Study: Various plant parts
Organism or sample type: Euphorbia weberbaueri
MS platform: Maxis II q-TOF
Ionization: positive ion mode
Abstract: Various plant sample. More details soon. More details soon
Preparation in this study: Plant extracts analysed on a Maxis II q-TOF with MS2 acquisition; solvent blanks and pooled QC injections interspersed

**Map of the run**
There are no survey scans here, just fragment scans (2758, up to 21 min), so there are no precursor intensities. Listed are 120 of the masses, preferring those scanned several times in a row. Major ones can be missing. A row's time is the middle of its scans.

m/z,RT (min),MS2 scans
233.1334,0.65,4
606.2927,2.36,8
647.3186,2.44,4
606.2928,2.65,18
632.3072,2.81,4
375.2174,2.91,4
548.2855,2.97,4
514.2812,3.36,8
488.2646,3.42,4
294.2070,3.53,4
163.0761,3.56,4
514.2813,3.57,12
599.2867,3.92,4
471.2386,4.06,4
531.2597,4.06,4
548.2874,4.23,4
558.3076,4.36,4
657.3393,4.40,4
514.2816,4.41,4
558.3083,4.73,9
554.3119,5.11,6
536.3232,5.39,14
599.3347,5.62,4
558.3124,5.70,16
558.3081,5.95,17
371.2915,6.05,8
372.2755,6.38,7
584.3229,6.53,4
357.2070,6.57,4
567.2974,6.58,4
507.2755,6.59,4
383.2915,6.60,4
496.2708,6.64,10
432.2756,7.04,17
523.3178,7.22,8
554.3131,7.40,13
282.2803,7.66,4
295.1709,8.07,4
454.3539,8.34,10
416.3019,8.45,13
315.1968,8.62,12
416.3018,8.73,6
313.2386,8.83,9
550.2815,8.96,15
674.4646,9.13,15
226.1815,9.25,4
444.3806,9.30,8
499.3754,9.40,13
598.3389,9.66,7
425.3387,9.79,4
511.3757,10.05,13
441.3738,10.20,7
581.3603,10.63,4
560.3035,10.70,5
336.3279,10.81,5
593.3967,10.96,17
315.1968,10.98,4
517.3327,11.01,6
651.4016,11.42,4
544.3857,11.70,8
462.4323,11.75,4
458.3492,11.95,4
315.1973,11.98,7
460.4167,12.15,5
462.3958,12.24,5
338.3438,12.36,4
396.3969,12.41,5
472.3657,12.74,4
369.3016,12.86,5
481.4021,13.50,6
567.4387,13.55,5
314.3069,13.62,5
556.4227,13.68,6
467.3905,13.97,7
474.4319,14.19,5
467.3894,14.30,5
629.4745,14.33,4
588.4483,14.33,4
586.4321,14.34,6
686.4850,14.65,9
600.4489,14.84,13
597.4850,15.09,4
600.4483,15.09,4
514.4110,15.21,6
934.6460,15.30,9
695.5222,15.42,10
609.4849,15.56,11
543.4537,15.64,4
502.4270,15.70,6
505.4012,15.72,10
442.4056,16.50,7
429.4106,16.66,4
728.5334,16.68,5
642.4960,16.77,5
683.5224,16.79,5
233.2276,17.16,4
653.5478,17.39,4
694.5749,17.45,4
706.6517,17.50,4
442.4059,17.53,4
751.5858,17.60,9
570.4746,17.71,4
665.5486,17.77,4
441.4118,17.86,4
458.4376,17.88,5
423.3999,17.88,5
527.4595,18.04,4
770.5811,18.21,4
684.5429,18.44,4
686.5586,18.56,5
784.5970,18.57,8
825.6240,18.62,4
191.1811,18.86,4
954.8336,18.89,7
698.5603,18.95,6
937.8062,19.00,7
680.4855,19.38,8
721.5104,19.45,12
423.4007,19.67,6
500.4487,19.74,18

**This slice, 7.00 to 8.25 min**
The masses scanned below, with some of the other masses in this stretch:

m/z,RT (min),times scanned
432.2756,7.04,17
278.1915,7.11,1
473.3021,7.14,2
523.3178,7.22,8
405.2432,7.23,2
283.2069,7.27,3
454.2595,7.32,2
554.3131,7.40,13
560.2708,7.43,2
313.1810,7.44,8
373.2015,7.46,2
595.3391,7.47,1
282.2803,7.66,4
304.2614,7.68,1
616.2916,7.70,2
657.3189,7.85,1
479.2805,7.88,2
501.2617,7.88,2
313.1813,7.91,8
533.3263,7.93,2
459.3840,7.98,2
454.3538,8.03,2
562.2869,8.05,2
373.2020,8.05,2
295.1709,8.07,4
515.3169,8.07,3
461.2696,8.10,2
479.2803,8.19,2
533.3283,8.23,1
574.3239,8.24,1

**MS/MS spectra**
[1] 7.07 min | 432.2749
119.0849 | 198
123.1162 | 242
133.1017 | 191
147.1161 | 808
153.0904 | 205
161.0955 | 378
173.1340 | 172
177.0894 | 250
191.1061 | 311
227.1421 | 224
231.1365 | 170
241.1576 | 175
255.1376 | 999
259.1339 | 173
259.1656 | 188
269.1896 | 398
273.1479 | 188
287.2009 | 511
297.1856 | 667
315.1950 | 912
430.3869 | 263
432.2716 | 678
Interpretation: Ion formula probably C25H38NO5+.
Peaks:
119.0849 = C9H11+
123.1162 = C9H15+
133.1017 = C10H13+
147.1161 = C11H15+
153.0904 = C9H13O2+
161.0955 = C11H13O+
173.1340 = C13H17+
177.0894 = C11H13O2+
191.1061 = C12H15O2+
227.1421 = C16H19O+
231.1365 = C15H19O2+
241.1576 = C17H21O+
255.1376 = C17H19O2+
259.1339 = C16H19O3+
259.1656 = C17H23O2+
269.1896 = C19H25O+
273.1479 = C17H21O3+
287.2009 = C19H27O2+
297.1856 = C20H25O2+
315.1950 = C20H27O3+
432.2716 = precursor

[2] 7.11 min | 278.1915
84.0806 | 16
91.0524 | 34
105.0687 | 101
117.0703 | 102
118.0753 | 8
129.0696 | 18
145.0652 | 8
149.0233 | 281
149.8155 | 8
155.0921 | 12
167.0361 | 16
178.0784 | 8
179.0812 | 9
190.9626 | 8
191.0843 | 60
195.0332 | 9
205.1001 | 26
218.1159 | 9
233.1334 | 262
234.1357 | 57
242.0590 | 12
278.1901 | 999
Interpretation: Ion formula C20H24N+; adduct and structure open. Class: Dibenzocycloheptenes. A better scan would help confirm this.
Peaks:
84.0806 = C5H10N+
91.0524 = C7H7+
105.0687 = C8H9+
117.0703 = C9H9+
129.0696 = C10H9+
191.0843 = C15H11+
205.1001 = C16H13+
233.1334 = C18H17+
278.1901 = precursor

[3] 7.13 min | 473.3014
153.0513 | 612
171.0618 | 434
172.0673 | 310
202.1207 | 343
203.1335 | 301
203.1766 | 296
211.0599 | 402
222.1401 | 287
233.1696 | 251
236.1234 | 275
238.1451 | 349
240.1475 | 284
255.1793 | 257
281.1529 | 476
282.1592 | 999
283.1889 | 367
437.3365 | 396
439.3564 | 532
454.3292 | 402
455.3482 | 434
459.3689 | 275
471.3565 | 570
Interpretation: Ion formula probably C27H41N2O5+. This ion alone may not settle the call.
Peaks:
153.0513 = C3H9N2O5+
202.1207 = C13H16NO+
211.0599 = C10H11O5+
238.1451 = C13H20NO3+
281.1529 = C19H21O2+
283.1889 = C16H27O4+

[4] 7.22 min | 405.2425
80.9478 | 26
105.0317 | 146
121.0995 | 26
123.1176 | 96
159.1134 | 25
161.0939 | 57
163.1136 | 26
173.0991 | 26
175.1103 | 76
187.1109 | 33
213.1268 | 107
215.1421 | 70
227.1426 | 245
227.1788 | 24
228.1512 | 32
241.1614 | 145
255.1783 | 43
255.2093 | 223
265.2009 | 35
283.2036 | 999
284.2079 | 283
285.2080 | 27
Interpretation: Ion formula probably C27H33O3+.
Peaks:
105.0317 = C7H5O+
123.1176 = C9H15+
161.0939 = C11H13O+
175.1103 = C12H15O+
213.1268 = C15H17O+
215.1421 = C15H19O+
227.1426 = C16H19O+
255.2093 = C19H27+
283.2036 = C20H27O+

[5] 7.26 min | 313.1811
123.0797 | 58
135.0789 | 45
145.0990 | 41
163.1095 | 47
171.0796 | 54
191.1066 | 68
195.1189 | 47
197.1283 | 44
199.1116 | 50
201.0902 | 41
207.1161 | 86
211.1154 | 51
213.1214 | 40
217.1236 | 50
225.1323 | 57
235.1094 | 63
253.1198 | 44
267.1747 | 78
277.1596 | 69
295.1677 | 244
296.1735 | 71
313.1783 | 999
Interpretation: Ion formula C20H25O3+; adduct and structure open.
Peaks:
123.0797 = C8H11O+
135.0789 = C9H11O+
145.0990 = C11H13+
163.1095 = C11H15O+
171.0796 = C12H11O+
191.1066 = C12H15O2+
199.1116 = C14H15O+
201.0902 = C13H13O2+
207.1161 = C16H15+
217.1236 = C14H17O2+
235.1094 = C17H15O+
253.1198 = C17H17O2+
267.1747 = C19H23O+
277.1596 = C20H21O+
295.1677 = C20H23O2+
313.1783 = precursor

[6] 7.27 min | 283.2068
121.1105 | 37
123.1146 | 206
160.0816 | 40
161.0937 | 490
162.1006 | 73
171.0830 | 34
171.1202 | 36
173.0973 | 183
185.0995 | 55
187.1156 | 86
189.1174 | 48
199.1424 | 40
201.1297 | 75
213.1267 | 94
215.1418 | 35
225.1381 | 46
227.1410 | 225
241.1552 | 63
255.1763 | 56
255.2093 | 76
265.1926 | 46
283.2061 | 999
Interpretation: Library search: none. Formula: undetermined. Neutral losses: CO to 255.2093, C2H4 to 255.1763.

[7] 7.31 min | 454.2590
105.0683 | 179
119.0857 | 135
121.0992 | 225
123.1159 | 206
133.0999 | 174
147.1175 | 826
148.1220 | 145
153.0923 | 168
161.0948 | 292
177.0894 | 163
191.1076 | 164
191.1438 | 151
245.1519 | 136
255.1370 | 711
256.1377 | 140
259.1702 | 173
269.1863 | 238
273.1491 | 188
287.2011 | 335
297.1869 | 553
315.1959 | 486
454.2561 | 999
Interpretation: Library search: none. Candidate ion formulas, none certain: C27H36NO5+, score 0.52. If C27H36NO5+: fragments: 315.1959 C20H27O3+, 297.1869 C20H25O2+, 287.2011 C19H27O2+, 273.1491 C17H21O3+, 269.1863 C19H25O+, 259.1702 C17H23O2+, 255.1370 C17H19O2+, 245.1519 C16H21O2+, 191.1438 C13H19O+, 191.1076 C12H15O2+, 177.0894 C11H13O2+, 161.0948 C11H13O+, 153.0923 C9H13O2+, 147.1175 C11H15+, 133.0999 C10H13+, 123.1159 C9H15+, 121.0992 C9H13+, 119.0857 C9H11+, 105.0683 C8H9+.

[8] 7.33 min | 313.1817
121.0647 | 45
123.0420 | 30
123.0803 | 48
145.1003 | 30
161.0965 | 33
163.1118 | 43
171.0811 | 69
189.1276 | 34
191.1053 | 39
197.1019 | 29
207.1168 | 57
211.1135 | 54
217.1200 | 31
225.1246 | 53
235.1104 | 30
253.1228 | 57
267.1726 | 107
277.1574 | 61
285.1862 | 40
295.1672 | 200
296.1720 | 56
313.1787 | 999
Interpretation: Ion formula probably C20H25O3+.
Peaks:
121.0647 = C8H9O+
123.0420 = C7H7O2+
123.0803 = C8H11O+
145.1003 = C11H13+
161.0965 = C11H13O+
163.1118 = C11H15O+
171.0811 = C12H11O+
189.1276 = C13H17O+
191.1053 = C12H15O2+
207.1168 = C16H15+
211.1135 = C15H15O+
217.1200 = C14H17O2+
225.1246 = C16H17O+
235.1104 = C17H15O+
253.1228 = C17H17O2+
267.1726 = C19H23O+
277.1574 = C20H21O+
285.1862 = C19H25O2+
295.1672 = C20H23O2+
313.1787 = precursor

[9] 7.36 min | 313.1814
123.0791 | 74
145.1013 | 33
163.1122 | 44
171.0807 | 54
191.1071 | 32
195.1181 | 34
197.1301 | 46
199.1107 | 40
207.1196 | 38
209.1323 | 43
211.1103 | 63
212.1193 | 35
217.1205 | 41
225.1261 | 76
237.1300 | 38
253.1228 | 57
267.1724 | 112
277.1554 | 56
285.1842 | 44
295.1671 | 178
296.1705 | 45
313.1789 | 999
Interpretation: Ion formula probably C20H25O3+.
Peaks:
123.0791 = C8H11O+
145.1013 = C11H13+
163.1122 = C11H15O+
171.0807 = C12H11O+
191.1071 = C12H15O2+
195.1181 = C15H15+
197.1301 = C15H17+
199.1107 = C14H15O+
209.1323 = C16H17+
211.1103 = C15H15O+
217.1205 = C14H17O2+
225.1261 = C16H17O+
253.1228 = C17H17O2+
267.1724 = C19H23O+
277.1554 = C20H21O+
285.1842 = C19H25O2+
295.1671 = C20H23O2+
313.1789 = precursor

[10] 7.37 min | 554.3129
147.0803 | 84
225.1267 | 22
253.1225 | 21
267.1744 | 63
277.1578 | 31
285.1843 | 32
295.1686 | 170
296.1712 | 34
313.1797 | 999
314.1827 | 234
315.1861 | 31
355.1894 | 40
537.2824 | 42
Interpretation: C32H44NO7+; most likely C32H40O7 as [M+NH4]+. No structure assigned.
Peaks:
147.0803 = C10H11O+
267.1744 = C19H23O+
295.1686 = C20H23O2+
313.1797 = C20H25O3+
355.1894 = C22H27O4+
537.2824 = C32H41O7+

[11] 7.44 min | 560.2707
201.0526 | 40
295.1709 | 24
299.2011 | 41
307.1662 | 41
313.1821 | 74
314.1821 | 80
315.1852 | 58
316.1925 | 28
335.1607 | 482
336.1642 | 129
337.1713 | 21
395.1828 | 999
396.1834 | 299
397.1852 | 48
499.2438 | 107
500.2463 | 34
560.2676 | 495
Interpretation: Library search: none. Candidate ion formulas, none certain: C26H42NO12+, score 0.26.

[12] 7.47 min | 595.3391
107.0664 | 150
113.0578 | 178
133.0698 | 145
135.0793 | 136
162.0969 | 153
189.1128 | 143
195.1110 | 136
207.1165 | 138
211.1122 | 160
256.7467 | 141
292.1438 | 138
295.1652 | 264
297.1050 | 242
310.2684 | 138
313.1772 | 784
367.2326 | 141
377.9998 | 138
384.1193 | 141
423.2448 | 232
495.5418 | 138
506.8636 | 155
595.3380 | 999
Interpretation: Ion formula probably C34H47N2O7+. This ion alone may not settle the call.
Peaks:
113.0578 = C6H9O2+
135.0793 = C9H11O+
189.1128 = C9H17O4+
195.1110 = C10H15N2O2+
207.1165 = C16H15+
211.1122 = C15H15O+
423.2448 = C22H35N2O6+
595.3380 = precursor

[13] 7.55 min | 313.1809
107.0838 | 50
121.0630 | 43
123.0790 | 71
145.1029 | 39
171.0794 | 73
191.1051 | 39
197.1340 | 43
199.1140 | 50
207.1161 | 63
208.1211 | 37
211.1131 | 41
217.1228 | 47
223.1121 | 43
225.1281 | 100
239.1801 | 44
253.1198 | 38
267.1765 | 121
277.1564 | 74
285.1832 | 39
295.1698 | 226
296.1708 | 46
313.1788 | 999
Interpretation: Ion formula probably C20H25O3+.
Peaks:
107.0838 = C8H11+
121.0630 = C8H9O+
123.0790 = C8H11O+
171.0794 = C12H11O+
191.1051 = C12H15O2+
197.1340 = C15H17+
207.1161 = C16H15+
211.1131 = C15H15O+
217.1228 = C14H17O2+
223.1121 = C16H15O+
225.1281 = C16H17O+
239.1801 = C18H23+
253.1198 = C17H17O2+
267.1765 = C19H23O+
277.1564 = C20H21O+
285.1832 = C19H25O2+
295.1698 = C20H23O2+
313.1788 = precursor

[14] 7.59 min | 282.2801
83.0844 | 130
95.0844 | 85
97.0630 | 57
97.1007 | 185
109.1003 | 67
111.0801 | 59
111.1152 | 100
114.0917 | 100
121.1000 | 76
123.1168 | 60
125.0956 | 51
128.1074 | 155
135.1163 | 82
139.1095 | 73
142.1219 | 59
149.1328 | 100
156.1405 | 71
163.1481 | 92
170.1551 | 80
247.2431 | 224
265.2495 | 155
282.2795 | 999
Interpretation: Lipid FA 18:1 amide (C18H35NO, [M+H]+), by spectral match. The chain is known only by its carbons and double bonds.
Peaks:
83.0844 = C6H11+
95.0844 = C7H11+
97.0630 = C6H9O+
97.1007 = C7H13+
109.1003 = C8H13+
111.0801 = C7H11O+
111.1152 = C8H15+
114.0917 = C6H12NO+
121.1000 = C9H13+
123.1168 = C9H15+
125.0956 = C8H13O+
128.1074 = C7H14NO+
135.1163 = C10H15+
142.1219 = C8H16NO+
149.1328 = C11H17+
170.1551 = C10H20NO+
247.2431 = C18H31+
265.2495 = C18H33O+
282.2795 = precursor

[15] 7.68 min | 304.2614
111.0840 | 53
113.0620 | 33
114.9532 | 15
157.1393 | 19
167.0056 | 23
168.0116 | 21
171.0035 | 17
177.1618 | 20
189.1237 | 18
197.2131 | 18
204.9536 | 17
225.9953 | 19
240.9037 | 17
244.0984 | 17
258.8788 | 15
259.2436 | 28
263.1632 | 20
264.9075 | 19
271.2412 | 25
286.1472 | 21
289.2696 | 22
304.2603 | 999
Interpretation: Comes out with scan 14, and the two masses fit one molecule, C18H35NO, as [M+H]+ there and [M+Na]+ here. So this ion is probably C18H35NNaO+.

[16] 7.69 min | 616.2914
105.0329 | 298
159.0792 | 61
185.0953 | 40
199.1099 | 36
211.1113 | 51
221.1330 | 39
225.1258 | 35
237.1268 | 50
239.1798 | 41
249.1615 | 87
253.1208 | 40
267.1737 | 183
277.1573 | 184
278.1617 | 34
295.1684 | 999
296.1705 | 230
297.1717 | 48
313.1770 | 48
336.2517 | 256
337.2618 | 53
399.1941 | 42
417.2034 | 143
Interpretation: Ion formula C36H42NO8+; adduct and structure open. Class: Prenol lipids.
Peaks:
105.0329 = C7H5O+
159.0792 = C11H11O+
185.0953 = C13H13O+
211.1113 = C15H15O+
237.1268 = C17H17O+
239.1798 = C18H23+
249.1615 = C19H21+
267.1737 = C19H23O+
277.1573 = C20H21O+
295.1684 = C20H23O2+
313.1770 = C20H25O3+
336.2517 = C20H34NO3+
399.1941 = C27H27O3+
417.2034 = C27H29O4+

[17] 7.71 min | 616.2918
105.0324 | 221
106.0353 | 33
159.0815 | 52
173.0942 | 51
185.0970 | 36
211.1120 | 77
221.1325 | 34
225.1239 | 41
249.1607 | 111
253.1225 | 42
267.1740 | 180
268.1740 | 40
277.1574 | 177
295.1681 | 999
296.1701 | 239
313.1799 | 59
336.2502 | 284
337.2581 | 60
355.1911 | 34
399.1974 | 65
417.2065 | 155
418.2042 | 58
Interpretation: C36H42NO8+; most likely C36H38O8 as [M+NH4]+. No structure assigned. Class: Prenol lipids.
Peaks:
105.0324 = C7H5O+
159.0815 = C11H11O+
173.0942 = C12H13O+
211.1120 = C15H15O+
249.1607 = C19H21+
253.1225 = C17H17O2+
267.1740 = C19H23O+
277.1574 = C20H21O+
295.1681 = C20H23O2+
313.1799 = C20H25O3+
417.2065 = C27H29O4+
418.2042 = C26H28NO4+

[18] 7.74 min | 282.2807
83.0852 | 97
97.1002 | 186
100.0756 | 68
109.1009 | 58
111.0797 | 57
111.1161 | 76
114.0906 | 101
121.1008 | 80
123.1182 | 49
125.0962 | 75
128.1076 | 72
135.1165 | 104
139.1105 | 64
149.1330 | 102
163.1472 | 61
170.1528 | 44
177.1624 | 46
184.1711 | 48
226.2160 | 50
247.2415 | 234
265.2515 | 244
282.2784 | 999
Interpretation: C18H35NO, seen as [M+H]+: FA 18:1 amide.
Peaks:
83.0852 = C6H11+
97.1002 = C7H13+
100.0756 = C5H10NO+
109.1009 = C8H13+
111.0797 = C7H11O+
111.1161 = C8H15+
114.0906 = C6H12NO+
121.1008 = C9H13+
123.1182 = C9H15+
125.0962 = C8H13O+
128.1076 = C7H14NO+
135.1165 = C10H15+
139.1105 = C9H15O+
149.1330 = C11H17+
170.1528 = C10H20NO+
184.1711 = C11H22NO+
226.2160 = C14H28NO+
247.2415 = C18H31+
265.2515 = C18H33O+
282.2784 = precursor

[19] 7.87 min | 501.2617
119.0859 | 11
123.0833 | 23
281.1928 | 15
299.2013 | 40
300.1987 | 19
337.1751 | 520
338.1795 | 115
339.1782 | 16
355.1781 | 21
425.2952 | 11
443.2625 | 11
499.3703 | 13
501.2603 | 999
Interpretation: Ion formula C30H38NaO5+; adduct and structure open. Class: Prenol lipids. This ion alone may not settle the call.
Peaks:
299.2013 = C20H27O2+
337.1751 = C20H26NaO3+
501.2603 = precursor

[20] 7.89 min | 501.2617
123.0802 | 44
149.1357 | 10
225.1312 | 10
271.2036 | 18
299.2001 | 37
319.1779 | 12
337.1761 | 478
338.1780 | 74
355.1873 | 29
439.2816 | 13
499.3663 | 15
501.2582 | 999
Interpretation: Ion formula probably C30H38NaO5+. Class: Prenol lipids. This ion alone may not settle the call.
Peaks:
123.0802 = C8H11O+
501.2582 = precursor

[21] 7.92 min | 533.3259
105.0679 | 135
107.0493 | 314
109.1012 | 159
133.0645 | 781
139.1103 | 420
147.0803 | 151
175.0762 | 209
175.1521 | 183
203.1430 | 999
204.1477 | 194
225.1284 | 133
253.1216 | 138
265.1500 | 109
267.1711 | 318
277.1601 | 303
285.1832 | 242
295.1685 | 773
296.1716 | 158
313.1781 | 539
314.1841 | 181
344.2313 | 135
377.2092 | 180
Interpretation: Ion formula probably C34H45O5+. A better scan would help confirm this.
Peaks:
105.0679 = C8H9+
107.0493 = C7H7O+
109.1012 = C8H13+
133.0645 = C9H9O+
139.1103 = C9H15O+
147.0803 = C10H11O+
175.0762 = C11H11O2+
203.1430 = C14H19O+
225.1284 = C16H17O+
253.1216 = C17H17O2+
267.1711 = C19H23O+
277.1601 = C20H21O+
285.1832 = C19H25O2+
295.1685 = C20H23O2+
313.1781 = C20H25O3+
377.2092 = C25H29O3+

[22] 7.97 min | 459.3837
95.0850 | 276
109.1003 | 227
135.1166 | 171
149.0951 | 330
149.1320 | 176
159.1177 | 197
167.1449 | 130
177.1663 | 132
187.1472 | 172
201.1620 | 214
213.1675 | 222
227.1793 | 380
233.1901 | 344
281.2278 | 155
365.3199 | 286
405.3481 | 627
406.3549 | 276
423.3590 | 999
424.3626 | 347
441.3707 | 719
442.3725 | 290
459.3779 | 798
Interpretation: C30H51O3+; most likely C30H50O3 as [M+H]+. No structure assigned.
Peaks:
95.0850 = C7H11+
109.1003 = C8H13+
135.1166 = C10H15+
149.0951 = C10H13O+
149.1320 = C11H17+
159.1177 = C12H15+
187.1472 = C14H19+
201.1620 = C15H21+
227.1793 = C17H23+
233.1901 = C16H25O+
365.3199 = C27H41+
405.3481 = C30H45+
423.3590 = C30H47O+
441.3707 = C30H49O2+
459.3779 = precursor

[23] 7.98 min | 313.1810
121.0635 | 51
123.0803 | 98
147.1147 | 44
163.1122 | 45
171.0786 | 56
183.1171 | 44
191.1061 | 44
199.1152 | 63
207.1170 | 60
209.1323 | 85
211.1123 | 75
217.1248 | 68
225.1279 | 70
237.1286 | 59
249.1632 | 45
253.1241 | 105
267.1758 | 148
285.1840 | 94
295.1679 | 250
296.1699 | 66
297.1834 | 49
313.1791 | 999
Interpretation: Ion formula probably C20H25O3+.
Peaks:
121.0635 = C8H9O+
123.0803 = C8H11O+
147.1147 = C11H15+
163.1122 = C11H15O+
171.0786 = C12H11O+
183.1171 = C14H15+
191.1061 = C12H15O2+
207.1170 = C16H15+
209.1323 = C16H17+
211.1123 = C15H15O+
225.1279 = C16H17O+
237.1286 = C17H17O+
249.1632 = C19H21+
253.1241 = C17H17O2+
267.1758 = C19H23O+
285.1840 = C19H25O2+
295.1679 = C20H23O2+
313.1791 = precursor

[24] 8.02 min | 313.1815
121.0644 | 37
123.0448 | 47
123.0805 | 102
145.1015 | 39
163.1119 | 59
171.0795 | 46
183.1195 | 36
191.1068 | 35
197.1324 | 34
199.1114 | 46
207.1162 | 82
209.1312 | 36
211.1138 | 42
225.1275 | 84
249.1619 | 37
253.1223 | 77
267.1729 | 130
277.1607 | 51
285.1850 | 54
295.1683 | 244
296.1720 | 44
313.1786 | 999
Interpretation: Ion formula probably C20H25O3+.
Peaks:
121.0644 = C8H9O+
123.0448 = C7H7O2+
123.0805 = C8H11O+
145.1015 = C11H13+
163.1119 = C11H15O+
171.0795 = C12H11O+
191.1068 = C12H15O2+
197.1324 = C15H17+
199.1114 = C14H15O+
207.1162 = C16H15+
209.1312 = C16H17+
211.1138 = C15H15O+
225.1275 = C16H17O+
249.1619 = C19H21+
253.1223 = C17H17O2+
267.1729 = C19H23O+
277.1607 = C20H21O+
285.1850 = C19H25O2+
295.1683 = C20H23O2+
313.1786 = precursor

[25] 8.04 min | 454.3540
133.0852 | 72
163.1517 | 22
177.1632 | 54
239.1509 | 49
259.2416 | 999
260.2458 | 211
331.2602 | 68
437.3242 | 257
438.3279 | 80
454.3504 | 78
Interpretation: C26H48NO5+; most likely C26H44O5 as [M+NH4]+. No structure assigned. Class: Prenol lipids.
Ranked candidates for C26H44O5 [M+NH4]+:
CC(C)C1CCC2C(=CCC3C(C)(C(=O)OCCOCCOCCO)CCCC23C)C1 (in silico) 13%
something else 87%
Peaks:
177.1632 = C13H21+
259.2416 = C19H31+
437.3242 = C26H45O5+
454.3504 = precursor

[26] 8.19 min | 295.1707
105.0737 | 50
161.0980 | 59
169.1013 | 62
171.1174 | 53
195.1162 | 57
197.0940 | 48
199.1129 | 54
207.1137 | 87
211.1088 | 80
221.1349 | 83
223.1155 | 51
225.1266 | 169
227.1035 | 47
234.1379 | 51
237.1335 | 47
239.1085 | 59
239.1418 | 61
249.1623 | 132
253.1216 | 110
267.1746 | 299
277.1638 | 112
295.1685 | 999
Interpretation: Ion formula probably C20H23O2+.
Peaks:
169.1013 = C13H13+
171.1174 = C13H15+
195.1162 = C15H15+
197.0940 = C14H13O+
199.1129 = C14H15O+
211.1088 = C15H15O+
225.1266 = C16H17O+
239.1085 = C16H15O2+
239.1418 = C17H19O+
249.1623 = C19H21+
253.1216 = C17H17O2+
267.1746 = C19H23O+
295.1685 = precursor

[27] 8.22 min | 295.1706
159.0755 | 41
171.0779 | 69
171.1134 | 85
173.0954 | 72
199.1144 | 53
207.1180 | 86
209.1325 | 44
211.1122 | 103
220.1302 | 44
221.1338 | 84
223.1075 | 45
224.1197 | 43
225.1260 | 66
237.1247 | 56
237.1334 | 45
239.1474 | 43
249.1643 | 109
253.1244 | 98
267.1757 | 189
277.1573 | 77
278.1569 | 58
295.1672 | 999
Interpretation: Ion formula probably C20H23O2+.
Peaks:
173.0954 = C12H13O+
207.1180 = C16H15+
209.1325 = C16H17+
211.1122 = C15H15O+
221.1338 = C17H17+
225.1260 = C16H17O+
237.1247 = C17H17O+
249.1643 = C19H21+
253.1244 = C17H17O2+
267.1757 = C19H23O+
277.1573 = C20H21O+
295.1672 = precursor

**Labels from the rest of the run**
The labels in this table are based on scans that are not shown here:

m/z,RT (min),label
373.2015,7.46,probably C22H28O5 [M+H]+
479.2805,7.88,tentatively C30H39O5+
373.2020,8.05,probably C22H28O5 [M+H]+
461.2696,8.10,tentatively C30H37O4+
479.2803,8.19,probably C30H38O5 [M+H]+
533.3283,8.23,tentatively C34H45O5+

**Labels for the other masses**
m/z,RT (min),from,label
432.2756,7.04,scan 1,tentatively C25H38NO5+
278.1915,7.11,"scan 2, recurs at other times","probably C20H24N+ (perhaps background, or a peak's tail)"
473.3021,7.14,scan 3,tentatively C27H41N2O5+
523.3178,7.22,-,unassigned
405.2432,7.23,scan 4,tentatively C27H33O3+
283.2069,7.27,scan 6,unassigned
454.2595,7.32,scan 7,unassigned
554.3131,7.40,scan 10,probably C32H40O7 [M+NH4]+
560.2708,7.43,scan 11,unassigned
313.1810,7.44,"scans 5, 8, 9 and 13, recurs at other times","C20H25O3+ (perhaps background, or a peak's tail)"
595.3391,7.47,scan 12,tentatively C34H47N2O7+
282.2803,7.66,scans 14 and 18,"putatively FA 18:1 amide, C18H35NO [M+H]+, usually a lab contaminant"
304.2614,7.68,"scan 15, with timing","probably [M+Na]+ of the molecule that gives 282.2803 (putatively FA 18:1 amide), usually a lab contaminant"
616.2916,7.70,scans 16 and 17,probably C36H38O8 [M+NH4]+
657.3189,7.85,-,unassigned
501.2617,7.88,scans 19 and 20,probably C30H38NaO5+
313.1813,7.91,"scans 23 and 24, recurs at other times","tentatively C20H25O3+ (perhaps background, or a peak's tail)"
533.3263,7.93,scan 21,tentatively C34H45O5+
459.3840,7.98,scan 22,probably C30H50O3 [M+H]+
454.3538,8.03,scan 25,probably C26H44O5 [M+NH4]+
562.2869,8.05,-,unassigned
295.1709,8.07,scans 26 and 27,tentatively C20H23O2+
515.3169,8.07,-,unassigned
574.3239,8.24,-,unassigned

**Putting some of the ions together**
- At 7.66 min, 2 masses probably come from one molecule, putatively FA 18:1 amide (C18H35NO), usually a lab contaminant: 282.2803 [M+H]+ and 304.2614 [M+Na]+.